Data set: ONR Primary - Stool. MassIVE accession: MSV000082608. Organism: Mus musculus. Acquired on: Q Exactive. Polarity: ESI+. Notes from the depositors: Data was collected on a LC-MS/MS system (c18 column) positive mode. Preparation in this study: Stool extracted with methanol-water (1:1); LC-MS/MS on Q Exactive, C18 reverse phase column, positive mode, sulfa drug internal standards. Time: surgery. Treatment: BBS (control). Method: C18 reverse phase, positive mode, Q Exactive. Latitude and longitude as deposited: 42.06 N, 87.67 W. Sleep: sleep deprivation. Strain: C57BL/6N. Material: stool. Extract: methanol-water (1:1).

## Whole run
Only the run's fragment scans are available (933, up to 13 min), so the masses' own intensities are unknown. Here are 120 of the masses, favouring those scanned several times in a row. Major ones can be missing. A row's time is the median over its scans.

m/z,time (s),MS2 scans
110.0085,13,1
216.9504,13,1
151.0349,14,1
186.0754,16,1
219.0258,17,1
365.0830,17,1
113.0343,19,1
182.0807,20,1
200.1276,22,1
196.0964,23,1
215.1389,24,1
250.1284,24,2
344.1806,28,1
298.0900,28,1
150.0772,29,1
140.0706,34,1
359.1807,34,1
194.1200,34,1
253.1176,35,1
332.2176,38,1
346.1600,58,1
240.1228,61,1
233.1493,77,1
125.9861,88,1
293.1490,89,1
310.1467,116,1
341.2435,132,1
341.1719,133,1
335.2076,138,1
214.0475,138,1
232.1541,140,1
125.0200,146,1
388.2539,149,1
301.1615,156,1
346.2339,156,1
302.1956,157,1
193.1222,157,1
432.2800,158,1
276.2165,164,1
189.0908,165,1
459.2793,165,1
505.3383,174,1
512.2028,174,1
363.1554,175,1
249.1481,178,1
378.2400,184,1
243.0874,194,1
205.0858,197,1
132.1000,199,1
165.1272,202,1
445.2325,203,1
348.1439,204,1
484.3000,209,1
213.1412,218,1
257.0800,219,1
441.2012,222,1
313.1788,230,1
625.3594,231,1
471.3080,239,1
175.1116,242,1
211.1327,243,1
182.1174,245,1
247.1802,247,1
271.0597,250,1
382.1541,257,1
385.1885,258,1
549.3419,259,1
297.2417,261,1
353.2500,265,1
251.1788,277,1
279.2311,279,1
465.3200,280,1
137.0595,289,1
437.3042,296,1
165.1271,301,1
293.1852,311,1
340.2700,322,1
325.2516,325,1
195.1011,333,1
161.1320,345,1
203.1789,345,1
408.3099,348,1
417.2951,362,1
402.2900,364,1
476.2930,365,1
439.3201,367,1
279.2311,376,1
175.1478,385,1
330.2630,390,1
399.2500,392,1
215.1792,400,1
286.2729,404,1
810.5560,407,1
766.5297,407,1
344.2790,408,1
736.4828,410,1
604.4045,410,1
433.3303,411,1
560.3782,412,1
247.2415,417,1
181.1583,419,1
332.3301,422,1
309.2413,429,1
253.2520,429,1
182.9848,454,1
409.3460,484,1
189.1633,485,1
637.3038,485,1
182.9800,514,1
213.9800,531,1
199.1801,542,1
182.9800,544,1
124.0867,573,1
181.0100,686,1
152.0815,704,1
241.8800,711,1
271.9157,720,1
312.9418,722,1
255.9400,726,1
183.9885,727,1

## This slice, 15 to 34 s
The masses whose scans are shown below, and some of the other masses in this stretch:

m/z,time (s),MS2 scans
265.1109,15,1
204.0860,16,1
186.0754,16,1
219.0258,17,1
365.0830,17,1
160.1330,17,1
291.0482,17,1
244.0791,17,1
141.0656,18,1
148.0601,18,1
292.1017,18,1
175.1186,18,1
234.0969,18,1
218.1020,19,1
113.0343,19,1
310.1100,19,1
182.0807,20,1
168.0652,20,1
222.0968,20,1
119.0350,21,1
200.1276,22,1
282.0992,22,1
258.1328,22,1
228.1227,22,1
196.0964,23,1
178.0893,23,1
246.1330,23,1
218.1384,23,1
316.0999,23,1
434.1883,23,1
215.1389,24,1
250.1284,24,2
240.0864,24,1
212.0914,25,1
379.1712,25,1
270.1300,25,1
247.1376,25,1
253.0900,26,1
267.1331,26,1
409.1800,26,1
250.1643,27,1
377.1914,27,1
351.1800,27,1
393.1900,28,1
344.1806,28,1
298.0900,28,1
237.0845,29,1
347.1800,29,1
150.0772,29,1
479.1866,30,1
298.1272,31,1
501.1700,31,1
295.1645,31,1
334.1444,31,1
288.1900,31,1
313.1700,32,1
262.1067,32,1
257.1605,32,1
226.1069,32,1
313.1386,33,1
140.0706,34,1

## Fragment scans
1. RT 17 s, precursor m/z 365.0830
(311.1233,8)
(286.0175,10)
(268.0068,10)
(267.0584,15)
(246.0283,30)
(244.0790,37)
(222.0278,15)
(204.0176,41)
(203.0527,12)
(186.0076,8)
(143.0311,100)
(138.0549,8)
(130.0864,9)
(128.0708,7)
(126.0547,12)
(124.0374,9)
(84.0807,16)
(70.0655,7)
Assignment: By mass alone: 138.0549 C7H8NO2+, 130.0864 C6H12NO2+, 128.0708 C6H10NO2+, 126.0547 C6H8NO2+, 84.0807 C5H10N+, 70.0655 C4H8N+.

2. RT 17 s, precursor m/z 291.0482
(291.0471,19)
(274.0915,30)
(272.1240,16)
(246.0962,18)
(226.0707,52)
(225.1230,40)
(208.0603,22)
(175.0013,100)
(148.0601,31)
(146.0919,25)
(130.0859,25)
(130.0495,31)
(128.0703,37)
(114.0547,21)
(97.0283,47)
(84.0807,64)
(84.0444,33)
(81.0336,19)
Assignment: By mass alone: 130.0859 C6H12NO2+, 130.0495 C5H8NO3+, 128.0703 C6H10NO2+, 114.0547 C5H8NO2+, 97.0283 C5H5O2+, 84.0807 C5H10N+, 84.0444 C4H6NO+, 81.0336 C5H5O+.

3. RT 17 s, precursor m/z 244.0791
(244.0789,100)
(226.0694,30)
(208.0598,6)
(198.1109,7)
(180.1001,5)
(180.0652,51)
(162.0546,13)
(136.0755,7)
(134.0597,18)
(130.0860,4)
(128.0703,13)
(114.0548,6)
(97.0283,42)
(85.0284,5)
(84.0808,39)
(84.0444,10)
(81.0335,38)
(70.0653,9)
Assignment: C8H15NNaO6+; most likely C8H15NO6 as [M+Na]+. No structure assigned. Confidence 0.84.
Ranked candidates for C8H15NO6 [M+Na]+: N-acetylglucosamine, CC(=O)NC1C(O)OC(CO)C(O)C1O: 28%; N-Acetyl-D-Mannosamine, CC(=O)NC(C=O)C(O)C(O)C(O)CO: 7%; other: 65%
Peak assignments: m/z 70.0653 C4H8N+; m/z 81.0335 C5H5O+; m/z 84.0444 C4H6NO+; m/z 84.0808 C5H10N+; m/z 85.0284 C4H5O2+; m/z 97.0283 C5H5O2+; m/z 114.0548 C5H8NO2+; m/z 128.0703 C6H10NO2+; m/z 130.0860 C6H12NO2+; m/z 134.0597 C8H8NO+; m/z 244.0789 precursor

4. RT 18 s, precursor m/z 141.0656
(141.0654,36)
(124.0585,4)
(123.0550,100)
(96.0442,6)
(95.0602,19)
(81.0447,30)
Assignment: Tentatively imidazole propionate, O=C(O)CCc1c[nH]cn1 (C6H8N2O2, [M+H]+). Confidence 0.53.
Ranked candidates for C6H8N2O2 [M+H]+: imidazole propionate, O=C(O)CCc1c[nH]cn1: 53%; 2-(1,2-dihydropyrazin-2-yl)acetic acid, O=C(O)CC1C=NC=CN1: 5%; other: 42%
Peak assignments: m/z 81.0447 C4H5N2+; m/z 95.0602 C5H7N2+; m/z 96.0442 C5H6NO+; m/z 123.0550 C6H7N2O+; m/z 141.0654 precursor

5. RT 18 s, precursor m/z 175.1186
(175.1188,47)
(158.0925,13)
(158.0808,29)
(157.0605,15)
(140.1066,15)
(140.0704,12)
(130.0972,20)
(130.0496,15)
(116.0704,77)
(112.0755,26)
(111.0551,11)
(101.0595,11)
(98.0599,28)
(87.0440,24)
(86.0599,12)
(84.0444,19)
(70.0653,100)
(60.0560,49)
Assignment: Likely Arginine, NC(N)=NCCCC(N)C(=O)O (C6H14N4O2, [M+H]+). Confidence 0.80.
Ranked candidates for C6H14N4O2 [M+H]+: Arginine, NC(N)=NCCCC(N)C(=O)O: 80%; other: 20%
Peak assignments: m/z 70.0653 C4H8N+; m/z 84.0444 C4H6NO+; m/z 86.0599 C4H8NO+; m/z 87.0440 C4H7O2+; m/z 98.0599 C5H8NO+; m/z 111.0551 C5H7N2O+; m/z 116.0704 C5H10NO2+ (piece *CCCC(N)C(=O)O); m/z 130.0972 C5H12N3O+; m/z 158.0925 C6H12N3O2+; m/z 175.1188 precursor

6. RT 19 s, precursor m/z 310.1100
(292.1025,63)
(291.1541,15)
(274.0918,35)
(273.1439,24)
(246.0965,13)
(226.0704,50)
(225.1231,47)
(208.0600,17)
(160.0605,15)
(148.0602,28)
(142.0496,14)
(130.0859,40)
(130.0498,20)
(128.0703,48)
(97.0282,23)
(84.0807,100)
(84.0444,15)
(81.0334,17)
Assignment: By mass alone: 142.0496 C6H8NO3+, 130.0859 C6H12NO2+, 130.0498 C5H8NO3+, 128.0703 C6H10NO2+, 97.0282 C5H5O2+, 84.0807 C5H10N+, 84.0444 C4H6NO+, 81.0334 C5H5O+.

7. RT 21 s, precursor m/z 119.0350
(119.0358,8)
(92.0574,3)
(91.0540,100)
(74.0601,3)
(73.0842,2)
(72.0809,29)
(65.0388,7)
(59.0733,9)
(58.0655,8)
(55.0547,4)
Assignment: Ion formula C5H3N4+; adduct and structure open. Another ion of the same compound would help confirm this. Some main peaks are unassigned, so the spectrum may be mixed.

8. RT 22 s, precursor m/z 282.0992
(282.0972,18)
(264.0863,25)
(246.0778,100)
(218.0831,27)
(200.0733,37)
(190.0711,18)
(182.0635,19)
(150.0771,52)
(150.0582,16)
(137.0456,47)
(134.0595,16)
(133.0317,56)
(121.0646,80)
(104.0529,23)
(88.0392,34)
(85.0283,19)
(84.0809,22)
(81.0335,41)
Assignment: C10H20NO6S+; most likely C10H19NO6S as [M+H]+. No structure assigned. A better scan would help confirm this. Confidence 0.77.
Peak assignments: m/z 81.0335 C5H5O+; m/z 84.0809 C5H10N+; m/z 85.0283 C4H5O2+; m/z 88.0392 C3H6NO2+; m/z 104.0529 C4H10NS+; m/z 121.0646 C8H9O+; m/z 133.0317 C5H9O2S+; m/z 134.0595 C8H8NO+; m/z 150.0582 C5H12NO2S+; m/z 182.0635 C9H12NOS+; m/z 190.0711 C7H12NO5+; m/z 200.0733 C9H14NO2S+; m/z 282.0972 precursor

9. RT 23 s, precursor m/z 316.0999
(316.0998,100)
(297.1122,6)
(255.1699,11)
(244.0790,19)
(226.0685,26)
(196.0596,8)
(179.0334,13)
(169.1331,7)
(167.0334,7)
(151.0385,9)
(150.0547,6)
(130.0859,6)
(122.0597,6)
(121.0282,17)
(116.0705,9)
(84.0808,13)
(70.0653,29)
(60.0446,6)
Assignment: Tentatively N-Acetylmuramic Acid, CC(=O)NC1C(O)OC(CO)C(O)C1OC(C)C(=O)O (C11H19NO8, [M+Na]+). Confidence 0.63. Class: Organooxygen compounds.
Ranked candidates for C11H19NO8 [M+Na]+: N-Acetylmuramic Acid, CC(=O)NC1C(O)OC(CO)C(O)C1OC(C)C(=O)O: 76%; other: 24%
Peak assignments: m/z 60.0446 C2H6NO+; m/z 70.0653 C4H8N+; m/z 84.0808 C5H10N+; m/z 116.0705 C5H10NO2+; m/z 121.0282 C7H5O2+; m/z 122.0597 C7H8NO+; m/z 130.0859 C6H12NO2+; m/z 150.0547 C8H8NO2+; m/z 151.0385 C8H7O3+; m/z 167.0334 C8H7O4+; m/z 179.0334 C9H7O4+; m/z 196.0596 C9H10NO4+; m/z 226.0685 C8H13NNaO5+; m/z 244.0790 C8H15NNaO6+; m/z 316.0998 precursor

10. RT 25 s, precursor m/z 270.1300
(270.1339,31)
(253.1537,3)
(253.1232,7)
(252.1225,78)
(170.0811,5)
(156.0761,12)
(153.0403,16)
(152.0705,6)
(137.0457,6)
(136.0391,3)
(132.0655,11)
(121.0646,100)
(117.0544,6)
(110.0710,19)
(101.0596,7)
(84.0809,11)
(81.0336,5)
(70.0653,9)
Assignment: Tentative composition C11H21NNaO5+. Another ion of the same compound would help confirm this. Confidence 0.76.
Peak assignments: m/z 70.0653 C4H8N+; m/z 81.0336 C5H5O+; m/z 84.0809 C5H10N+; m/z 101.0596 C5H9O2+; m/z 117.0544 C5H9O3+; m/z 121.0646 C8H9O+; m/z 132.0655 C5H10NO3+; m/z 152.0705 C8H10NO2+; m/z 170.0811 C8H12NO3+; m/z 270.1339 precursor

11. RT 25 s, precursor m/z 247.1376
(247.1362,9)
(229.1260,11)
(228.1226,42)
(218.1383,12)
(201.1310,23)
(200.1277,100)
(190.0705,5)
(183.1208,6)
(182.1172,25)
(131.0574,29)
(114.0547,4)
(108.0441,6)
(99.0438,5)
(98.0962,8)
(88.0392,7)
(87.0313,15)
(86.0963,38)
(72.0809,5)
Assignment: By mass alone: 99.0438 C5H7O2+.

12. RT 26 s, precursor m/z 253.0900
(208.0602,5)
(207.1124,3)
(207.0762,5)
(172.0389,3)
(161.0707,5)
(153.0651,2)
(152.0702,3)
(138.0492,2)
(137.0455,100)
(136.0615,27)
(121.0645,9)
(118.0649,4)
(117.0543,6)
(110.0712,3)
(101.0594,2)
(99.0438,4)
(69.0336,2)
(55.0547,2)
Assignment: C10H13N4O4+; most likely C10H12N4O4 as [M+H]+. No structure assigned. Confidence 0.74.
Ranked candidates for C10H12N4O4 [M+H]+: Deoxyinosine, O=c1[nH]cnc2c1ncn2C1CC(O)C(CO)O1: 20%; O=c1[nH]cnc2c1ncn2C1OC(CO)CC1O: 3%; other: 77%
Peak assignments: m/z 99.0438 C5H7O2+; m/z 117.0543 C5H9O3+; m/z 121.0645 C8H9O+; m/z 137.0455 C5H5N4O+; m/z 161.0707 C9H9N2O+

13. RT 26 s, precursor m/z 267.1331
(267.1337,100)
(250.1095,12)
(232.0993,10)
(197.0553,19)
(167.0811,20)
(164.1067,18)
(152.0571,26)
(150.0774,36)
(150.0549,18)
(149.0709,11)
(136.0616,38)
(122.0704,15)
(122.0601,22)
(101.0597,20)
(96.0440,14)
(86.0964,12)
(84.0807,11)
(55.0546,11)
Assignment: C13H19N2O4+; most likely C13H18N2O4 as [M+H]+. No structure assigned. A better scan would help confirm this. Confidence 0.76.
Peak assignments: m/z 55.0546 C4H7+; m/z 84.0807 C5H10N+; m/z 86.0964 C5H12N+; m/z 96.0440 C5H6NO+; m/z 101.0597 C5H9O2+; m/z 122.0601 C7H8NO+; m/z 149.0709 C8H9N2O+; m/z 150.0549 C8H8NO2+; m/z 152.0571 C7H8N2O2+•; m/z 164.1067 C10H14NO+; m/z 167.0811 C8H11N2O2+; m/z 197.0553 C8H9N2O4+; m/z 267.1337 precursor

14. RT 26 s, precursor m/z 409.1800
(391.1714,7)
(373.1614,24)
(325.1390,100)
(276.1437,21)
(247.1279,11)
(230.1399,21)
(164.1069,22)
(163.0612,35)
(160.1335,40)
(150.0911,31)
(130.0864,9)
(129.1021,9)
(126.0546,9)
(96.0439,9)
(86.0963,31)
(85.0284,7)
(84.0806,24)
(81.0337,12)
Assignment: Tentative composition C16H29N2O10+. A better scan would help confirm this. Confidence 0.67.
Ranked candidates for C16H28N2O10 [M+H]+: N-(1-deoxyfructos-1-yl)-isoleucyl-aspartate, CCC(C)C(NCC1(O)OCC(O)C(O)C1O)C(=O)NC(CC(=O)O)C(=O)O: 22%; N-(1-deoxyfructos-1-yl)-valyl-glutamate, CC(C)C(NCC1(O)OCC(O)C(O)C1O)C(=O)NC(CCC(=O)O)C(=O)O: 3%; other: 75%
Peak assignments: m/z 81.0337 C5H5O+; m/z 84.0806 C5H10N+; m/z 85.0284 C4H5O2+; m/z 86.0963 C5H12N+; m/z 96.0439 C5H6NO+; m/z 126.0546 C6H8NO2+; m/z 129.1021 C6H13N2O+; m/z 130.0864 C6H12NO2+; m/z 150.0911 C9H12NO+; m/z 160.1335 C8H18NO2+; m/z 164.1069 C10H14NO+; m/z 247.1279 C10H19N2O5+; m/z 276.1437 C12H22NO6+; m/z 325.1390 C15H21N2O6+; m/z 373.1614 C16H25N2O8+; m/z 391.1714 C16H27N2O9+

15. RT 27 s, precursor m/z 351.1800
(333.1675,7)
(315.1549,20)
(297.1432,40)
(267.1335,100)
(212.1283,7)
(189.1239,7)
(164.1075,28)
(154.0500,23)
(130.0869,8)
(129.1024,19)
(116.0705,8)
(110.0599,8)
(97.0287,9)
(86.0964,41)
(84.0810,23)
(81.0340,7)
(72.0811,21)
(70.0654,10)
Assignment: By mass alone: 164.1075 C10H14NO+, 129.1024 C6H13N2O+, 116.0705 C5H10NO2+, 110.0599 C6H8NO+, 97.0287 C5H5O2+, 86.0964 C5H12N+, 84.0810 C5H10N+, 81.0340 C5H5O+, 72.0811 C4H10N+, 70.0654 C4H8N+.

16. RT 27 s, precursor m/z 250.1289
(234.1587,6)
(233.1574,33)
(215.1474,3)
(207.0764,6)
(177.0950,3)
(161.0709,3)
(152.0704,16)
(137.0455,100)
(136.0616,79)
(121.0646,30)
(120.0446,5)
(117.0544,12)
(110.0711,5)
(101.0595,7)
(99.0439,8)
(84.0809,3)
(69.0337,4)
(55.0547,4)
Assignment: Tentative composition C10H20NO6+. A better scan would help confirm this.

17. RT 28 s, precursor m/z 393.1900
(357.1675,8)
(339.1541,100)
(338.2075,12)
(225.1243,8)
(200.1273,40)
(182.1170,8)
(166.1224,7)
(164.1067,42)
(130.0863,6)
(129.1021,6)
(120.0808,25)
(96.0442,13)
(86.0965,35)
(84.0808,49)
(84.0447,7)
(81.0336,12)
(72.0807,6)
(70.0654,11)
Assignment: By mass alone: 166.1224 C10H16NO+, 164.1067 C10H14NO+, 130.0863 C6H12NO2+, 129.1021 C6H13N2O+, 120.0808 C8H10N+, 96.0442 C5H6NO+, 86.0965 C5H12N+, 84.0808 C5H10N+, 84.0447 C4H6NO+, 81.0336 C5H5O+, 72.0807 C4H10N+, 70.0654 C4H8N+.

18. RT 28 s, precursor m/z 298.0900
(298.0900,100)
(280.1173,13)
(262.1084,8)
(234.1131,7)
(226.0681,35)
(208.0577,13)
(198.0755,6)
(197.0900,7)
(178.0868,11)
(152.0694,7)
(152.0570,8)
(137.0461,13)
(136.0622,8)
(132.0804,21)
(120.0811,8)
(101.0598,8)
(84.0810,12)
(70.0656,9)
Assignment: Tentative composition C11H17NNaO7+. Confidence 0.65.
Ranked candidates for C11H17NO7 [M+Na]+: CC(O)=NC1C2OCC(O2)C(O)C1OC(C)C(=O)O: 30%; other: 70%
Peak assignments: m/z 70.0656 C4H8N+; m/z 84.0810 C5H10N+; m/z 101.0598 C5H9O2+; m/z 120.0811 C8H10N+; m/z 132.0804 C9H10N+; m/z 137.0461 C7H7NO2+•; m/z 178.0868 C10H12NO2+; m/z 198.0755 C9H12NO4+; m/z 208.0577 C8H11NNaO4+; m/z 226.0681 C8H13NNaO5+; m/z 298.0900 precursor

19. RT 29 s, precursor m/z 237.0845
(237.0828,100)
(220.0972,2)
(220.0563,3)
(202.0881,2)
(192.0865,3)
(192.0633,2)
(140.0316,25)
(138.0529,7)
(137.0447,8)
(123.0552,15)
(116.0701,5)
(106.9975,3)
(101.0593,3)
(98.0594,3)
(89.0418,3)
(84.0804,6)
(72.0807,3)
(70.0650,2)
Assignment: Tentative composition C9H14N2NaO4+. Confidence 0.74.
Peak assignments: m/z 70.0650 C4H8N+; m/z 72.0807 C4H10N+; m/z 84.0804 C5H10N+; m/z 98.0594 C5H8NO+; m/z 101.0593 C5H9O2+; m/z 116.0701 C5H10NO2+; m/z 123.0552 C6H7N2O+; m/z 138.0529 C5H9NNaO2+; m/z 140.0316 C4H7NNaO3+; m/z 192.0633 C8H11NNaO3+; m/z 237.0828 precursor

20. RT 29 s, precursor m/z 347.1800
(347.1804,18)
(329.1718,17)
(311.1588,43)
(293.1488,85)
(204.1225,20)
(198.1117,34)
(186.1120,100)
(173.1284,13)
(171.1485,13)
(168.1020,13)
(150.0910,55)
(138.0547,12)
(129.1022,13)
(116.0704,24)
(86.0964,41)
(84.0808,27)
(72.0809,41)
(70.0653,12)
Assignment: C15H27N2O7+; most likely C15H26N2O7 as [M+H]+. No structure assigned. Confidence 0.73.
Peak assignments: m/z 70.0653 C4H8N+; m/z 72.0809 C4H10N+; m/z 84.0808 C5H10N+; m/z 86.0964 C5H12N+; m/z 116.0704 C5H10NO2+; m/z 129.1022 C6H13N2O+; m/z 138.0547 C7H8NO2+; m/z 150.0910 C9H12NO+; m/z 168.1020 C9H14NO2+; m/z 171.1485 C9H19N2O+; m/z 173.1284 C8H17N2O2+; m/z 186.1120 C9H16NO3+; m/z 198.1117 C10H16NO3+; m/z 204.1225 C9H18NO4+; m/z 293.1488 C15H21N2O4+; m/z 311.1588 C15H23N2O5+; m/z 347.1804 precursor

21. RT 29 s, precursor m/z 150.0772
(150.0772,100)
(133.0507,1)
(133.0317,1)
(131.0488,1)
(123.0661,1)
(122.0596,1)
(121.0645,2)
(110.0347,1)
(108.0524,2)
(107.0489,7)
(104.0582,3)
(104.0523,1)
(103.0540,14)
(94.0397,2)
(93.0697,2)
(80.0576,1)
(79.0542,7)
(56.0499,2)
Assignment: C6H8N5+; most likely C6H7N5 as [M+H]+. No structure assigned.

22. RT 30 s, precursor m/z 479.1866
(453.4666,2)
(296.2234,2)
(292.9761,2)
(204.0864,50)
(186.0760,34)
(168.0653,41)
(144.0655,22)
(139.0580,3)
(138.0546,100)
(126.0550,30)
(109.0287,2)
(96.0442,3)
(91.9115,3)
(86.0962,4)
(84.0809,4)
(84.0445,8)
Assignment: Likely (NAG)(NAM)-None, CC(=O)NC1C(OC2C(CO)OC(O)C(NC(C)=O)C2OC(C)C(=O)O)OC(CO)C(O)C1O or a close isomer (C19H32N2O13, [M+H-H2O]+). Confidence 0.82. Class: Organooxygen compounds.
Ranked candidates: (NAG)(NAM)-None, CC(=O)NC1C(OC2C(CO)OC(O)C(NC(C)=O)C2OC(C)C(=O)O)OC(CO)C(O)C1O as [M+H-H2O]+: 48%; (NAG)(anNAM)-None, CC(=O)NC1C(OC2C3COC(O3)C(NC(C)=O)C2OC(C)C(=O)O)OC(CO)C(O)C1O as [M+H]+: 7%; beta-MurNAc-(1->4)-GlcpNAc, CC(=O)NC1C(O)OC(CO)C(OC2OC(CO)C(O)C(OC(C)C(=O)O)C2NC(C)=O)C1O as [M+H-H2O]+: 7%; CC(=O)NC1C(OC(=O)C(C)OC2C(O)C(CO)OC(O)C2NC(C)=O)OC(CO)C(O)C1O as [M+H-H2O]+: 3%; other: 35%
Peak assignments: m/z 84.0445 C4H6NO+; m/z 126.0550 C6H8NO2+; m/z 138.0546 C7H8NO2+; m/z 144.0655 C6H10NO3+; m/z 168.0653 C8H10NO3+; m/z 186.0760 C8H12NO4+; m/z 204.0864 C8H14NO5+

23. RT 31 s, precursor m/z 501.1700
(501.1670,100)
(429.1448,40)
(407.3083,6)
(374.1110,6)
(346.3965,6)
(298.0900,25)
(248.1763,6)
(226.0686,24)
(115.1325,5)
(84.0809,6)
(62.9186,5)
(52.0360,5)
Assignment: Tentative composition C19H30N2NaO12+. A better scan would help confirm this. Confidence 0.82.
Peak assignments: m/z 84.0809 C5H10N+; m/z 226.0686 C8H13NNaO5+; m/z 248.1763 C16H24O2+•; m/z 298.0900 C11H17NNaO7+; m/z 374.1110 C18H18N2O7+•; m/z 501.1670 precursor

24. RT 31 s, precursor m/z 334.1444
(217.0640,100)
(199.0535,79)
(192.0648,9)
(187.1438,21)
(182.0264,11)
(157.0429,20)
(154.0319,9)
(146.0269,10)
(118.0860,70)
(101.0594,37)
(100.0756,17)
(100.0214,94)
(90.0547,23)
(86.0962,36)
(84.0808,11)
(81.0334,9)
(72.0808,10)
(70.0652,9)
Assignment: By mass alone: 118.0860 C5H12NO2+, 101.0594 C5H9O2+, 100.0756 C5H10NO+, 90.0547 C3H8NO2+, 86.0962 C5H12N+, 84.0808 C5H10N+, 81.0334 C5H5O+, 72.0808 C4H10N+, 70.0652 C4H8N+.

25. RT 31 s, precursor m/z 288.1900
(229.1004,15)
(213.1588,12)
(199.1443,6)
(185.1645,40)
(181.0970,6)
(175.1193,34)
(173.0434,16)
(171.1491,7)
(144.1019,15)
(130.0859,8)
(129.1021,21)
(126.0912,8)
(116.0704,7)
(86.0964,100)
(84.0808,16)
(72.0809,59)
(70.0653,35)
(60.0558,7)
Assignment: Tentative composition C13H26N3O4+. A better scan would help confirm this. Confidence 0.74.
Ranked candidates for C13H25N3O4 [M+H]+: CC(=O)NC(CCCCN)C(=O)NC(C(=O)O)C(C)C (in silico): 12%; other: 88%
Peak assignments: m/z 70.0653 C4H8N+; m/z 72.0809 C4H10N+; m/z 84.0808 C5H10N+; m/z 86.0964 C5H12N+; m/z 116.0704 C5H10NO2+; m/z 126.0912 C7H12NO+; m/z 129.1021 C6H13N2O+; m/z 130.0859 C6H12NO2+; m/z 144.1019 C7H14NO2+; m/z 171.1491 C9H19N2O+; m/z 185.1645 C10H21N2O+; m/z 199.1443 C10H19N2O2+; m/z 213.1588 C11H21N2O2+

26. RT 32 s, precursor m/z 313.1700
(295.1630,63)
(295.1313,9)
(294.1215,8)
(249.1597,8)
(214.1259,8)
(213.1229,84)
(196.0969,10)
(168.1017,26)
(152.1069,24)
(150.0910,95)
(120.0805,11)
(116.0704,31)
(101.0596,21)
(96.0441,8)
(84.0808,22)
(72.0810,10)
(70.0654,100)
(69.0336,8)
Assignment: By mass alone: 152.1069 C9H14NO+, 150.0910 C9H12NO+, 120.0805 C8H10N+, 116.0704 C5H10NO2+, 101.0596 C5H9O2+, 96.0441 C5H6NO+, 84.0808 C5H10N+, 72.0810 C4H10N+, 70.0654 C4H8N+, 69.0336 C4H5O+.

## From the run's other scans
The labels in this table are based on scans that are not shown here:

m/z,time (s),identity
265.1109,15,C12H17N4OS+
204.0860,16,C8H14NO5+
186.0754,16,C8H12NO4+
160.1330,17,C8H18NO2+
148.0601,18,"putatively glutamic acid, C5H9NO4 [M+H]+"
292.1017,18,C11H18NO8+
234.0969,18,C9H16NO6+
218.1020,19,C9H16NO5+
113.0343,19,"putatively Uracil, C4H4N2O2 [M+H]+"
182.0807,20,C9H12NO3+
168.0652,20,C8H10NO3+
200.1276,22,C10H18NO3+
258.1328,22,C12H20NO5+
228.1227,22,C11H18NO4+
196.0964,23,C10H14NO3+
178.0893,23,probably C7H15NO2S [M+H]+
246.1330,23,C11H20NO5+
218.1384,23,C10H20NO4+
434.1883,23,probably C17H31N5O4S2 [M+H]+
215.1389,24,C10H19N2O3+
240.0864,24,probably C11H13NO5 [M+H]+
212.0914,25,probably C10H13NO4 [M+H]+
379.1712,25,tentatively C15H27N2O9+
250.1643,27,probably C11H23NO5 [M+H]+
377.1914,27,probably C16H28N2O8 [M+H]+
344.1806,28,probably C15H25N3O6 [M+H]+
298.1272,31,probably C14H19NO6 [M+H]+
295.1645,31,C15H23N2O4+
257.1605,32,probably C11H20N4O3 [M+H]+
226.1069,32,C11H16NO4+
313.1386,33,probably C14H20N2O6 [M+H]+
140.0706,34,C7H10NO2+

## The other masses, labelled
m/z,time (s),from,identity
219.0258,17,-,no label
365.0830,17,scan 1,no label
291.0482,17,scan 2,no label
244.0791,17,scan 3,probably C8H15NO6 [M+Na]+
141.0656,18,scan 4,"tentatively imidazole propionate, C6H8N2O2 [M+H]+"
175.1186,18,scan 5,"likely Arginine, C6H14N4O2 [M+H]+"
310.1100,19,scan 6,no label
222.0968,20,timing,probably [M+H]+ of the molecule that gives 244.0791 (C8H15NO6)
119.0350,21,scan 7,probably C5H3N4+ (the spectrum may be mixed)
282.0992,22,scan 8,probably C10H19NO6S [M+H]+
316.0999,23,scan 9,"tentatively N-Acetylmuramic Acid, C11H19NO8 [M+Na]+"
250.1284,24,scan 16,tentatively C10H20NO6+
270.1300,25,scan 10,tentatively C11H21NNaO5+
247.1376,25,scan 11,no label
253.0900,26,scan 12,probably C10H12N4O4 [M+H]+
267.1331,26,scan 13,probably C13H18N2O4 [M+H]+
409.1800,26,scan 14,tentatively C16H29N2O10+
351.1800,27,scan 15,no label
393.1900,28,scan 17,no label
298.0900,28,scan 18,tentatively C11H17NNaO7+
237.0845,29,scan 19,tentatively C9H14N2NaO4+
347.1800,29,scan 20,probably C15H26N2O7 [M+H]+
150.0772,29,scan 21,probably C6H7N5 [M+H]+
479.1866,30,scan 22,"likely (NAG)(NAM)-None or an isomer, C19H32N2O13 [M+H-H2O]+"
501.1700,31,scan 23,tentatively C19H30N2NaO12+
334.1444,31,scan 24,no label
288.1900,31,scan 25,tentatively C13H26N3O4+
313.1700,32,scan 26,no label
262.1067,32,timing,probably [M+H-2H2O]+ of the molecule that gives 298.1272 (C14H19NO6)

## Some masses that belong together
- At 17 s, 2 masses probably come from one molecule, C8H15NO6: 244.0791 [M+Na]+ and 222.0968 [M+H]+.
- At 31 s, 2 masses probably come from one molecule, C14H19NO6: 298.1272 [M+H]+ and 262.1067 [M+H-2H2O]+.